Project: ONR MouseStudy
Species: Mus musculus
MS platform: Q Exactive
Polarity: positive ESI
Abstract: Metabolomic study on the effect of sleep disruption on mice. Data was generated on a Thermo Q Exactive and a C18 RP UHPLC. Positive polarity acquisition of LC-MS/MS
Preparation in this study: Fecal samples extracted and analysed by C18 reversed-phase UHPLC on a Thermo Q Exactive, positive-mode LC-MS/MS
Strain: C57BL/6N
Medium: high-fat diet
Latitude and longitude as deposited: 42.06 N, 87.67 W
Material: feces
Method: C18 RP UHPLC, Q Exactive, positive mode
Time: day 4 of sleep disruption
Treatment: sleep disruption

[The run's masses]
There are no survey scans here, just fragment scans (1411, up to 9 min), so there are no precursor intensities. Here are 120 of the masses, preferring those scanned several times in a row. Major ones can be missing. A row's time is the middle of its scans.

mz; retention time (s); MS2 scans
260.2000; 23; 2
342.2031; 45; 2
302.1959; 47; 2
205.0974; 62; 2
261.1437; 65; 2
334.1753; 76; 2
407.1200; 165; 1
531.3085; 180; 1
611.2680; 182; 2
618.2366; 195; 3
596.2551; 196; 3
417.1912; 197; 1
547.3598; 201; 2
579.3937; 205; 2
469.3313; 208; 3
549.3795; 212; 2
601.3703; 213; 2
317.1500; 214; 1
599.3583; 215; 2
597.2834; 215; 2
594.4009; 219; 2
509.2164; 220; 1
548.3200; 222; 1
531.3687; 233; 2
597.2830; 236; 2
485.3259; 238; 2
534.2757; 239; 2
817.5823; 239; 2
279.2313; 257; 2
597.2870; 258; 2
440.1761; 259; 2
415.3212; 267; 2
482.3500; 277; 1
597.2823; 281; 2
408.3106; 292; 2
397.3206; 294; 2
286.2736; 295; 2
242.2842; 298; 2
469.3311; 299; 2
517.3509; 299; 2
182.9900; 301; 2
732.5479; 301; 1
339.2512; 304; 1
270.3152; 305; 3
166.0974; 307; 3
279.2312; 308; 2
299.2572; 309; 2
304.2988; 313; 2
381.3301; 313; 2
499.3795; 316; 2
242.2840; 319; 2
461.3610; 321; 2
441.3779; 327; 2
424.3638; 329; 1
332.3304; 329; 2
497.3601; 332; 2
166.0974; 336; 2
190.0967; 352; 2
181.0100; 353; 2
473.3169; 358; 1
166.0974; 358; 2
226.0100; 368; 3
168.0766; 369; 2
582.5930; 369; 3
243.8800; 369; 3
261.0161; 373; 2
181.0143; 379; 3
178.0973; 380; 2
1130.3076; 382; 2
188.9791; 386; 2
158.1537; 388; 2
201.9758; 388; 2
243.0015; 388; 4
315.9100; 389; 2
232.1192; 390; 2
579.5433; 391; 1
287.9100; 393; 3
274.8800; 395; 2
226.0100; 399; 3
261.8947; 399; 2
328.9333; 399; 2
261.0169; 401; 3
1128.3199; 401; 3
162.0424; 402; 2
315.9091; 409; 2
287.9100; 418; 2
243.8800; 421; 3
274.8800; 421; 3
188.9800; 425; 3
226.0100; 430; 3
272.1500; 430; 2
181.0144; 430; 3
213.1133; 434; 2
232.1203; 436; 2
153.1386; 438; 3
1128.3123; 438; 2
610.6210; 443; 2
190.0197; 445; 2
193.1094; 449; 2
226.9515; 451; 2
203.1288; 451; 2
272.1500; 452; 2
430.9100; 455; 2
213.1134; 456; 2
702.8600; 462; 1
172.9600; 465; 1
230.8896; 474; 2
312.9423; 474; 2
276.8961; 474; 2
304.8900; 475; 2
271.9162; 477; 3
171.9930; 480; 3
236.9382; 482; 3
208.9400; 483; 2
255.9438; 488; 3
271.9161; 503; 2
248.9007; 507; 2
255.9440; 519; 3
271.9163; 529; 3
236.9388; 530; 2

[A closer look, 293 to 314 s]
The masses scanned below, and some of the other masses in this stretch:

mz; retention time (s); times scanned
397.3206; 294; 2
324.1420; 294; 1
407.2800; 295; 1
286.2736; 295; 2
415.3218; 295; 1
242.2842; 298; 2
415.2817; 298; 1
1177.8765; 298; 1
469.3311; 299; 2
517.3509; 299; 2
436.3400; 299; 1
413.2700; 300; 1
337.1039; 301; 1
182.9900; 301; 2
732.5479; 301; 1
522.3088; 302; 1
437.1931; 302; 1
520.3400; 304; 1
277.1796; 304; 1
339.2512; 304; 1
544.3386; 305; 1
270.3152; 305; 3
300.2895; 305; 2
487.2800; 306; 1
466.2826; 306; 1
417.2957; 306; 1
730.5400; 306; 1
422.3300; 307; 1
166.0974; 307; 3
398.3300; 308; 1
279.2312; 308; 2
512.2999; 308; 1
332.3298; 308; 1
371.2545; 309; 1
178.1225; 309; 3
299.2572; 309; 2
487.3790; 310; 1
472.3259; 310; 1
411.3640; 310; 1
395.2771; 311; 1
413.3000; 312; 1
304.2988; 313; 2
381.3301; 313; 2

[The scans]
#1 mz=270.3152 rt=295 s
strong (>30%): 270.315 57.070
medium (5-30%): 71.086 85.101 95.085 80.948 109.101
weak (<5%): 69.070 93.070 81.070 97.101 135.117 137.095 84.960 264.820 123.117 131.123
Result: Composition C18H40N+; not identified further. Confidence 1.00. Class: Organonitrogen compounds.
Peak assignments: 57.070 C4H9+; 69.070 C5H9+; 71.086 C5H11+; 85.101 C6H13+; 97.101 C7H13+; 270.315 C18H40N+ (precursor)

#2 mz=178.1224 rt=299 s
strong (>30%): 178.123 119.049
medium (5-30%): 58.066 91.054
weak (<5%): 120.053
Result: Composition C11H16NO+; not identified further. Confidence 1.00.
Peak assignments: 58.066 C3H8N+; 91.054 C7H7+ loss of C4H9NO; 119.049 C8H7O+ loss of C3H9N; 178.123 C11H16NO+ (precursor)
Ranked candidates for C11H16NO [M]+: (3-formylphenyl)methyl-trimethylazanium, C[N+](C)(C)Cc1cccc(C=O)c1, p=0.34; (2-formylphenyl)methyl-trimethylazanium, C[N+](C)(C)Cc1ccccc1C=O, p=0.27; trimethyl(phenacyl)azanium, C[N+](C)(C)CC(=O)c1ccccc1, p=0.16; (4-formylphenyl)methyl-trimethylazanium, C[N+](C)(C)Cc1ccc(C=O)cc1, p=0.04; none of these, p=0.19

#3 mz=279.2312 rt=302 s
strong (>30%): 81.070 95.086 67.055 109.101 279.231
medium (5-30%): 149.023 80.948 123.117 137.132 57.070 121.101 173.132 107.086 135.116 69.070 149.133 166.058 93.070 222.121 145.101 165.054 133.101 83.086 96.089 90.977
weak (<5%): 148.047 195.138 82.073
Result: Composition C18H31O2+; not identified further. Confidence 1.00.
Peak assignments: 57.070 C4H9+; 67.055 C5H7+; 69.070 C5H9+; 81.070 C6H9+; 83.086 C6H11+; 93.070 C7H9+; 95.086 C7H11+; 107.086 C8H11+; 109.101 C8H13+; 121.101 C9H13+; 123.117 C9H15+; 133.101 C10H13+; 135.116 C10H15+; 137.132 C10H17+; 145.101 C11H13+; 149.133 C11H17+; 195.138 C12H19O2+ loss of C6H12; 279.231 C18H31O2+ (precursor)

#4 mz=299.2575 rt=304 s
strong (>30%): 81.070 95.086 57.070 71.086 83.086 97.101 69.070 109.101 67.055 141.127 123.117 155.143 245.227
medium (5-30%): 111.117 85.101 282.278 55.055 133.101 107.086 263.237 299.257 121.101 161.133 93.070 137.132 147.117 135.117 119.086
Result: Composition C18H35O3+; not identified further. Confidence 1.00. Class: Fatty Acyls. Possibly formed in the source.
Peak assignments: 55.055 C4H7+; 57.070 C4H9+; 67.055 C5H7+; 69.070 C5H9+; 71.086 C5H11+; 81.070 C6H9+; 83.086 C6H11+; 85.101 C6H13+; 93.070 C7H9+; 95.086 C7H11+; 97.101 C7H13+; 107.086 C8H11+; 109.101 C8H13+; 111.117 C8H15+; 119.086 C9H11+; 121.101 C9H13+; 123.117 C9H15+; 133.101 C10H13+; 135.117 C10H15+; 137.132 C10H17+; 141.127 C9H17O+; 147.117 C11H15+; 155.143 C10H19O+; 161.133 C12H17+; 245.227 C18H29+ loss of 3 H2O; 263.237 C18H31O+ loss of 2 H2O; 299.257 C18H35O3+ (precursor)

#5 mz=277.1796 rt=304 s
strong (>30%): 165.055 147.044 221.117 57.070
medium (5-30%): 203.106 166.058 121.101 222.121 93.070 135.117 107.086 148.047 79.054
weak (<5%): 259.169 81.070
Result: [M+H]+ of C17H24O3, probably 3,5-Di-tert-butyl-4-hydroxycinnamic acid, (E)-, CC(C)(C)c1cc(C=CC(=O)O)cc(C(C)(C)C)c1O. Confidence 0.70.
Peak assignments: 57.070 C4H9+ from *C(C)(C)C; 79.054 C6H7+; 81.070 C6H9+; 93.070 C7H9+; 107.086 C8H11+; 121.101 C9H13+; 135.117 C10H15+; 147.044 C9H7O2+ coumaroyl acylium; 165.055 C9H9O3+; 203.106 C13H15O2+ loss of C4H10O; 221.117 C13H17O3+ from *c1cc(C=CC(=O)O)cc(C(C)(C)C)c1O; 259.169 C17H23O2+ loss of H2O
Ranked candidates for C17H24O3 [M+H]+: 3,5-Di-tert-butyl-4-hydroxycinnamic acid, (E)-, CC(C)(C)c1cc(C=CC(=O)O)cc(C(C)(C)C)c1O, p=0.70; 6,8-ditert-butyl-2-hydroxy-2,3-dihydrochromen-4-one, CC(C)(C)c1cc2c(c(C(C)(C)C)c1)OC(O)CC2=O, p=0.04; none of these, p=0.26

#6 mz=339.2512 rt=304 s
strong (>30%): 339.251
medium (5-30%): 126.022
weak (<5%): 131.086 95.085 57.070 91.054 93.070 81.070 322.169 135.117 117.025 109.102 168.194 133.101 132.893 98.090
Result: Composition C18H36NaO4+; not identified further. This scan alone may not settle the call. Confidence 0.94.
Peak assignments: 57.070 C4H9+; 81.070 C6H9+; 91.054 C7H7+; 93.070 C7H9+; 95.085 C7H11+; 109.102 C8H13+; 131.086 C10H11+; 133.101 C10H13+; 135.117 C10H15+; 339.251 C18H36NaO4+ (precursor)

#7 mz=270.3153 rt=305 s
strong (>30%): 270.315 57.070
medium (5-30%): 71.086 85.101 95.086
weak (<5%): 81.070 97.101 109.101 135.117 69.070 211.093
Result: Composition C18H40N+; not identified further. Confidence 1.00.
Peak assignments: 57.070 C4H9+; 69.070 C5H9+; 71.086 C5H11+; 85.101 C6H13+; 97.101 C7H13+; 270.315 C18H40N+ (precursor)

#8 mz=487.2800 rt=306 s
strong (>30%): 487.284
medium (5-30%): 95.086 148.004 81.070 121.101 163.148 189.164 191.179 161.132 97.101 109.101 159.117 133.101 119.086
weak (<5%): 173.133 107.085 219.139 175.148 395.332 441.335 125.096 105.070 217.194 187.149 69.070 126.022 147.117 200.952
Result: Ion formula probably C27H39N2O6+. Confidence 0.52.
Peak assignments: 69.070 C5H9+; 81.070 C6H9+; 95.086 C7H11+; 97.101 C7H13+; 105.070 C8H9+; 107.085 C8H11+; 109.101 C8H13+; 119.086 C9H11+; 121.101 C9H13+; 125.096 C8H13O+; 133.101 C10H13+; 147.117 C11H15+; 159.117 C12H15+; 161.132 C12H17+; 163.148 C12H19+; 173.133 C13H17+; 175.148 C13H19+; 187.149 C14H19+; 189.164 C14H21+; 191.179 C14H23+; 217.194 C16H25+; 219.139 C14H19O2+; 487.284 C27H39N2O6+ (precursor)

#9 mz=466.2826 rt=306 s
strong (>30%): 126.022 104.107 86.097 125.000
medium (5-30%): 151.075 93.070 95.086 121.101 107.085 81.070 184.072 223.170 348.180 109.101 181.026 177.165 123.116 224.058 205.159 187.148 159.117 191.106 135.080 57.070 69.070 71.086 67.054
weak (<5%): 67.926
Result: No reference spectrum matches. No confident formula. By mass alone: 159.117 C12H15+, 123.116 C9H15+, 121.101 C9H13+, 109.101 C8H13+, 107.085 C8H11+, 104.107 C5H14NO+, 95.086 C7H11+, 93.070 C7H9+, 86.097 C5H12N+, 81.070 C6H9+, 71.086 C5H11+, 69.070 C5H9+, 67.054 C5H7+, 57.070 C4H9+. Possible markers: 104.107 (choline).

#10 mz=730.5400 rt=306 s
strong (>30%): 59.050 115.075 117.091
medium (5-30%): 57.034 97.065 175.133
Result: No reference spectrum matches. Tentative formulas, best first: C40H77NO8P+ 0.52; C47H72NO5+ 0.11. If right, neutral C40H76NO8P, [M+H]+. Under C40H77NO8P+: fragments: 175.133 C9H19O3+, 117.091 C6H13O2+, 115.075 C6H11O2+, 97.065 C6H9O+, 59.050 C3H7O+, 57.034 C3H5O+.

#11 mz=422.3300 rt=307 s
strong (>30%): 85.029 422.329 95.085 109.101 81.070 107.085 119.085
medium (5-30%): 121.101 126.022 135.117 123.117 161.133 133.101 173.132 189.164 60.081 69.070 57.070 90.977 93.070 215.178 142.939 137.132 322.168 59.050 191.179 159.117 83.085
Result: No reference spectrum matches. Tentative formulas, best first: C22H48NO4S+ 0.14. By mass alone: 173.132 C13H17+, 161.133 C12H17+, 159.117 C12H15+, 137.132 C10H17+, 135.117 C10H15+, 133.101 C10H13+, 123.117 C9H15+, 121.101 C9H13+, 119.085 C9H11+, 109.101 C8H13+, 107.085 C8H11+, 95.085 C7H11+, 93.070 C7H9+, 85.029 C4H5O2+, 83.085 C6H11+, 81.070 C6H9+, 69.070 C5H9+, 60.081 C3H10N+, 59.050 C3H7O+, 57.070 C4H9+. Possible markers: 85.029 (the acylcarnitine marker).

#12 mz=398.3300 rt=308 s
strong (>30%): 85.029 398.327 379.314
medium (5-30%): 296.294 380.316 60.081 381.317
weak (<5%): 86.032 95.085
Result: Ion formula probably C23H44NO4+. Confidence 0.80.
Peak assignments: 60.081 C3H10N+; 85.029 C4H5O2+; 95.085 C7H11+; 296.294 C19H38NO+; 398.327 C23H44NO4+ (precursor)

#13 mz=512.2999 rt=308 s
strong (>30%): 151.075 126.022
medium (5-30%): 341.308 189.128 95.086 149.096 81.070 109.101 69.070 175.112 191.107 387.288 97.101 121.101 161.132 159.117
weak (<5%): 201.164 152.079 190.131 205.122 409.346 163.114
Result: Ion C27H46NO6S+, likely [M+H]+ of C27H45NO6S; structure open. Confidence 0.80.
Peak assignments: 69.070 C5H9+; 81.070 C6H9+; 95.086 C7H11+; 97.101 C7H13+; 109.101 C8H13+; 121.101 C9H13+; 126.022 C2H8NO3S+; 149.096 C10H13O+; 151.075 C9H11O2+; 159.117 C12H15+; 161.132 C12H17+; 175.112 C12H15O+; 189.128 C13H17O+; 191.107 C12H15O2+; 201.164 C15H21+; 205.122 C13H17O2+; 341.308 C24H39N+•; 387.288 C25H39O3+
Ranked candidates for C27H45NO6S [M+H]+: Cc1c(O)cc2c(c1C)OC(C)(CCCC(C)CCCC(C)CCC(=O)NCCS(=O)(=O)O)CC2 (in silico), p=0.17; none of these, p=0.83

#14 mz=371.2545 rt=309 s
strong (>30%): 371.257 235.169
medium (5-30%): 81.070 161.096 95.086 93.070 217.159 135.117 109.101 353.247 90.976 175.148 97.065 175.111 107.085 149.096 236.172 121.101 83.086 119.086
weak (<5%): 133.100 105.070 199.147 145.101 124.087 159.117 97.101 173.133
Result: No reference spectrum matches. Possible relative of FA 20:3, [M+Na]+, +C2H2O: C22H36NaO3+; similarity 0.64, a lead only. Tentative formulas, best first: C19H35N2O5+ 0.88; C22H36NaO3+ 0.10. If right, neutral C19H34N2O5, [M+H]+. Under C19H35N2O5+: fragments: 235.169 C15H23O2+, 199.147 C15H19+, 175.148 C13H19+, 175.111 C12H15O+, 173.133 C13H17+, 161.096 C11H13O+, 159.117 C12H15+, 149.096 C10H13O+, 145.101 C11H13+, 135.117 C10H15+, 133.100 C10H13+, 121.101 C9H13+, 119.086 C9H11+, 109.101 C8H13+, 107.085 C8H11+, 105.070 C8H9+, 97.101 C7H13+, 97.065 C6H9O+, 95.086 C7H11+, 93.070 C7H9+, 83.086 C6H11+, 81.070 C6H9+.

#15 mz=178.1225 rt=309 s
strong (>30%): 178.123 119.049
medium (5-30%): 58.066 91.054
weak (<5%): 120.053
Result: Composition C11H16NO+; not identified further. Confidence 1.00.
Peak assignments: 58.066 C3H8N+; 91.054 C7H7+ loss of C4H9NO; 119.049 C8H7O+ loss of C3H9N; 178.123 C11H16NO+ (precursor)
Ranked candidates for C11H16NO [M]+: (3-formylphenyl)methyl-trimethylazanium, C[N+](C)(C)Cc1cccc(C=O)c1, p=0.34; (2-formylphenyl)methyl-trimethylazanium, C[N+](C)(C)Cc1ccccc1C=O, p=0.27; trimethyl(phenacyl)azanium, C[N+](C)(C)CC(=O)c1ccccc1, p=0.16; (4-formylphenyl)methyl-trimethylazanium, C[N+](C)(C)Cc1ccc(C=O)cc1, p=0.04; none of these, p=0.19

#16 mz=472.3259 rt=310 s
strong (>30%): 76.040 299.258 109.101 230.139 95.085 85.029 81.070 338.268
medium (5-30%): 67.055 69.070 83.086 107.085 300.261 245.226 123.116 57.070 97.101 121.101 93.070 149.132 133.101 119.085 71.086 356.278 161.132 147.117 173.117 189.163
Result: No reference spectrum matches. Tentative formulas, best first: C25H46NO7+ 0.62. Under C25H46NO7+: peaks explained: 356.278 C20H38NO4+, 338.268 C20H36NO3+, 299.258 C18H35O3+, 245.226 C18H29+, 230.139 C11H20NO4+, 189.163 C14H21+, 173.117 C9H17O3+, 161.132 C12H17+, 149.132 C11H17+, 147.117 C11H15+, 133.101 C10H13+, 123.116 C9H15+, 121.101 C9H13+, 119.085 C9H11+, 109.101 C8H13+, 107.085 C8H11+, 97.101 C7H13+, 95.085 C7H11+, 93.070 C7H9+, 85.029 C4H5O2+, 83.086 C6H11+, 81.070 C6H9+, 71.086 C5H11+, 69.070 C5H9+, 67.055 C5H7+, 57.070 C4H9+.

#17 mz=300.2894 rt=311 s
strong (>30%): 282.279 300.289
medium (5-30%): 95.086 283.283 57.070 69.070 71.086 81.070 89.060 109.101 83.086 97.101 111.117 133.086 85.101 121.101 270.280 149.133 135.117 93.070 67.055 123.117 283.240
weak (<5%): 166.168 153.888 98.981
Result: Ion C18H38NO2+, likely [M+H]+ of C18H37NO2; structure open. Confidence 0.82.
Peak assignments: 57.070 C4H9+; 67.055 C5H7+; 69.070 C5H9+; 71.086 C5H11+; 81.070 C6H9+; 83.086 C6H11+; 85.101 C6H13+; 93.070 C7H9+; 95.086 C7H11+; 97.101 C7H13+; 109.101 C8H13+; 111.117 C8H15+; 121.101 C9H13+; 123.117 C9H15+; 135.117 C10H15+; 149.133 C11H17+; 270.280 C17H36NO+ loss of CH2O; 282.279 C18H36NO+ loss of H2O; 300.289 C18H38NO2+ (precursor)
Ranked candidates for C18H37NO2 [M+H]+: 3-dehydro-sphinganine, CCCCCCCCCCCCCCCC(=O)C(N)CO, p=0.19; none of these, p=0.81

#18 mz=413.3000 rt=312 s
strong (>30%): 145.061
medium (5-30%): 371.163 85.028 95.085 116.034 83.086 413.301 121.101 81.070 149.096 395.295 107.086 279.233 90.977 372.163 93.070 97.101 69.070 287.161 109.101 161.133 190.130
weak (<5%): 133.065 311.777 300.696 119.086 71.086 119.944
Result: Composition C22H41N2O5+; not identified further. This ion alone may not settle the call. Confidence 0.94.
Peak assignments: 69.070 C5H9+; 71.086 C5H11+; 81.070 C6H9+; 83.086 C6H11+; 85.028 C4H5O2+; 93.070 C7H9+; 95.085 C7H11+; 97.101 C7H13+; 107.086 C8H11+; 109.101 C8H13+; 116.034 C4H6NO3+; 119.086 C9H11+; 121.101 C9H13+; 133.065 C9H9O+; 145.061 C5H9N2O3+; 149.096 C10H13O+; 161.133 C12H17+; 279.233 C18H31O2+; 287.161 C13H23N2O5+; 413.301 C22H41N2O5+ (precursor)

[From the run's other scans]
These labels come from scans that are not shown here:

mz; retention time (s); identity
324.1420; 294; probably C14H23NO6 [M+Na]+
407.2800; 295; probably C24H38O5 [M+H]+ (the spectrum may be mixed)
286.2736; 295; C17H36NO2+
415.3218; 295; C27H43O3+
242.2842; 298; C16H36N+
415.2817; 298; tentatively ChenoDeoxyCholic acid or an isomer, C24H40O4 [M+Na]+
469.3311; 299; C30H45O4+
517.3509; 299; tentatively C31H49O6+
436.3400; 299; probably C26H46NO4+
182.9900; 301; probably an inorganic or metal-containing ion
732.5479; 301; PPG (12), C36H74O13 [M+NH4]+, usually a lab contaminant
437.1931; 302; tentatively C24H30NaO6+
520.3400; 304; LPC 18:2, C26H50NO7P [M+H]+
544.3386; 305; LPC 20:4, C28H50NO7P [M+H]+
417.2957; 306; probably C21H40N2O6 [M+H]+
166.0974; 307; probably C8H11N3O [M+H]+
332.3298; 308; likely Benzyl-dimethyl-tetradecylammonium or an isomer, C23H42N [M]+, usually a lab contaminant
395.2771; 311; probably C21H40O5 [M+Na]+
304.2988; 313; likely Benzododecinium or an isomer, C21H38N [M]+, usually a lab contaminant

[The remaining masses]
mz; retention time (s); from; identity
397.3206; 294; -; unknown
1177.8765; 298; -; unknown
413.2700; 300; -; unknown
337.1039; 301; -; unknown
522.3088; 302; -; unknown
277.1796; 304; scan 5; likely 3,5-Di-tert-butyl-4-hydroxycinnamic acid, (E)-, C17H24O3 [M+H]+, usually a lab contaminant
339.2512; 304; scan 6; probably C18H36NaO4+
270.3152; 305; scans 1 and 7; C18H40N+
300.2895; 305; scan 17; probably C18H37NO2 [M+H]+
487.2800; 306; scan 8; tentatively C27H39N2O6+
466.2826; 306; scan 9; unknown
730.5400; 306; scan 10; unknown
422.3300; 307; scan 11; unknown
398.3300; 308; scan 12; tentatively C23H44NO4+
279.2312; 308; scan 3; C18H31O2+
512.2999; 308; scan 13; probably C27H45NO6S [M+H]+
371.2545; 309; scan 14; unknown
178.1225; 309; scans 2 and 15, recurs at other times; C11H16NO+ (perhaps background, or a peak's tail)
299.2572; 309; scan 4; C18H35O3+
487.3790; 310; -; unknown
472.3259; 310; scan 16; unknown
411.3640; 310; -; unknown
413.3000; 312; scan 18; probably C22H41N2O5+
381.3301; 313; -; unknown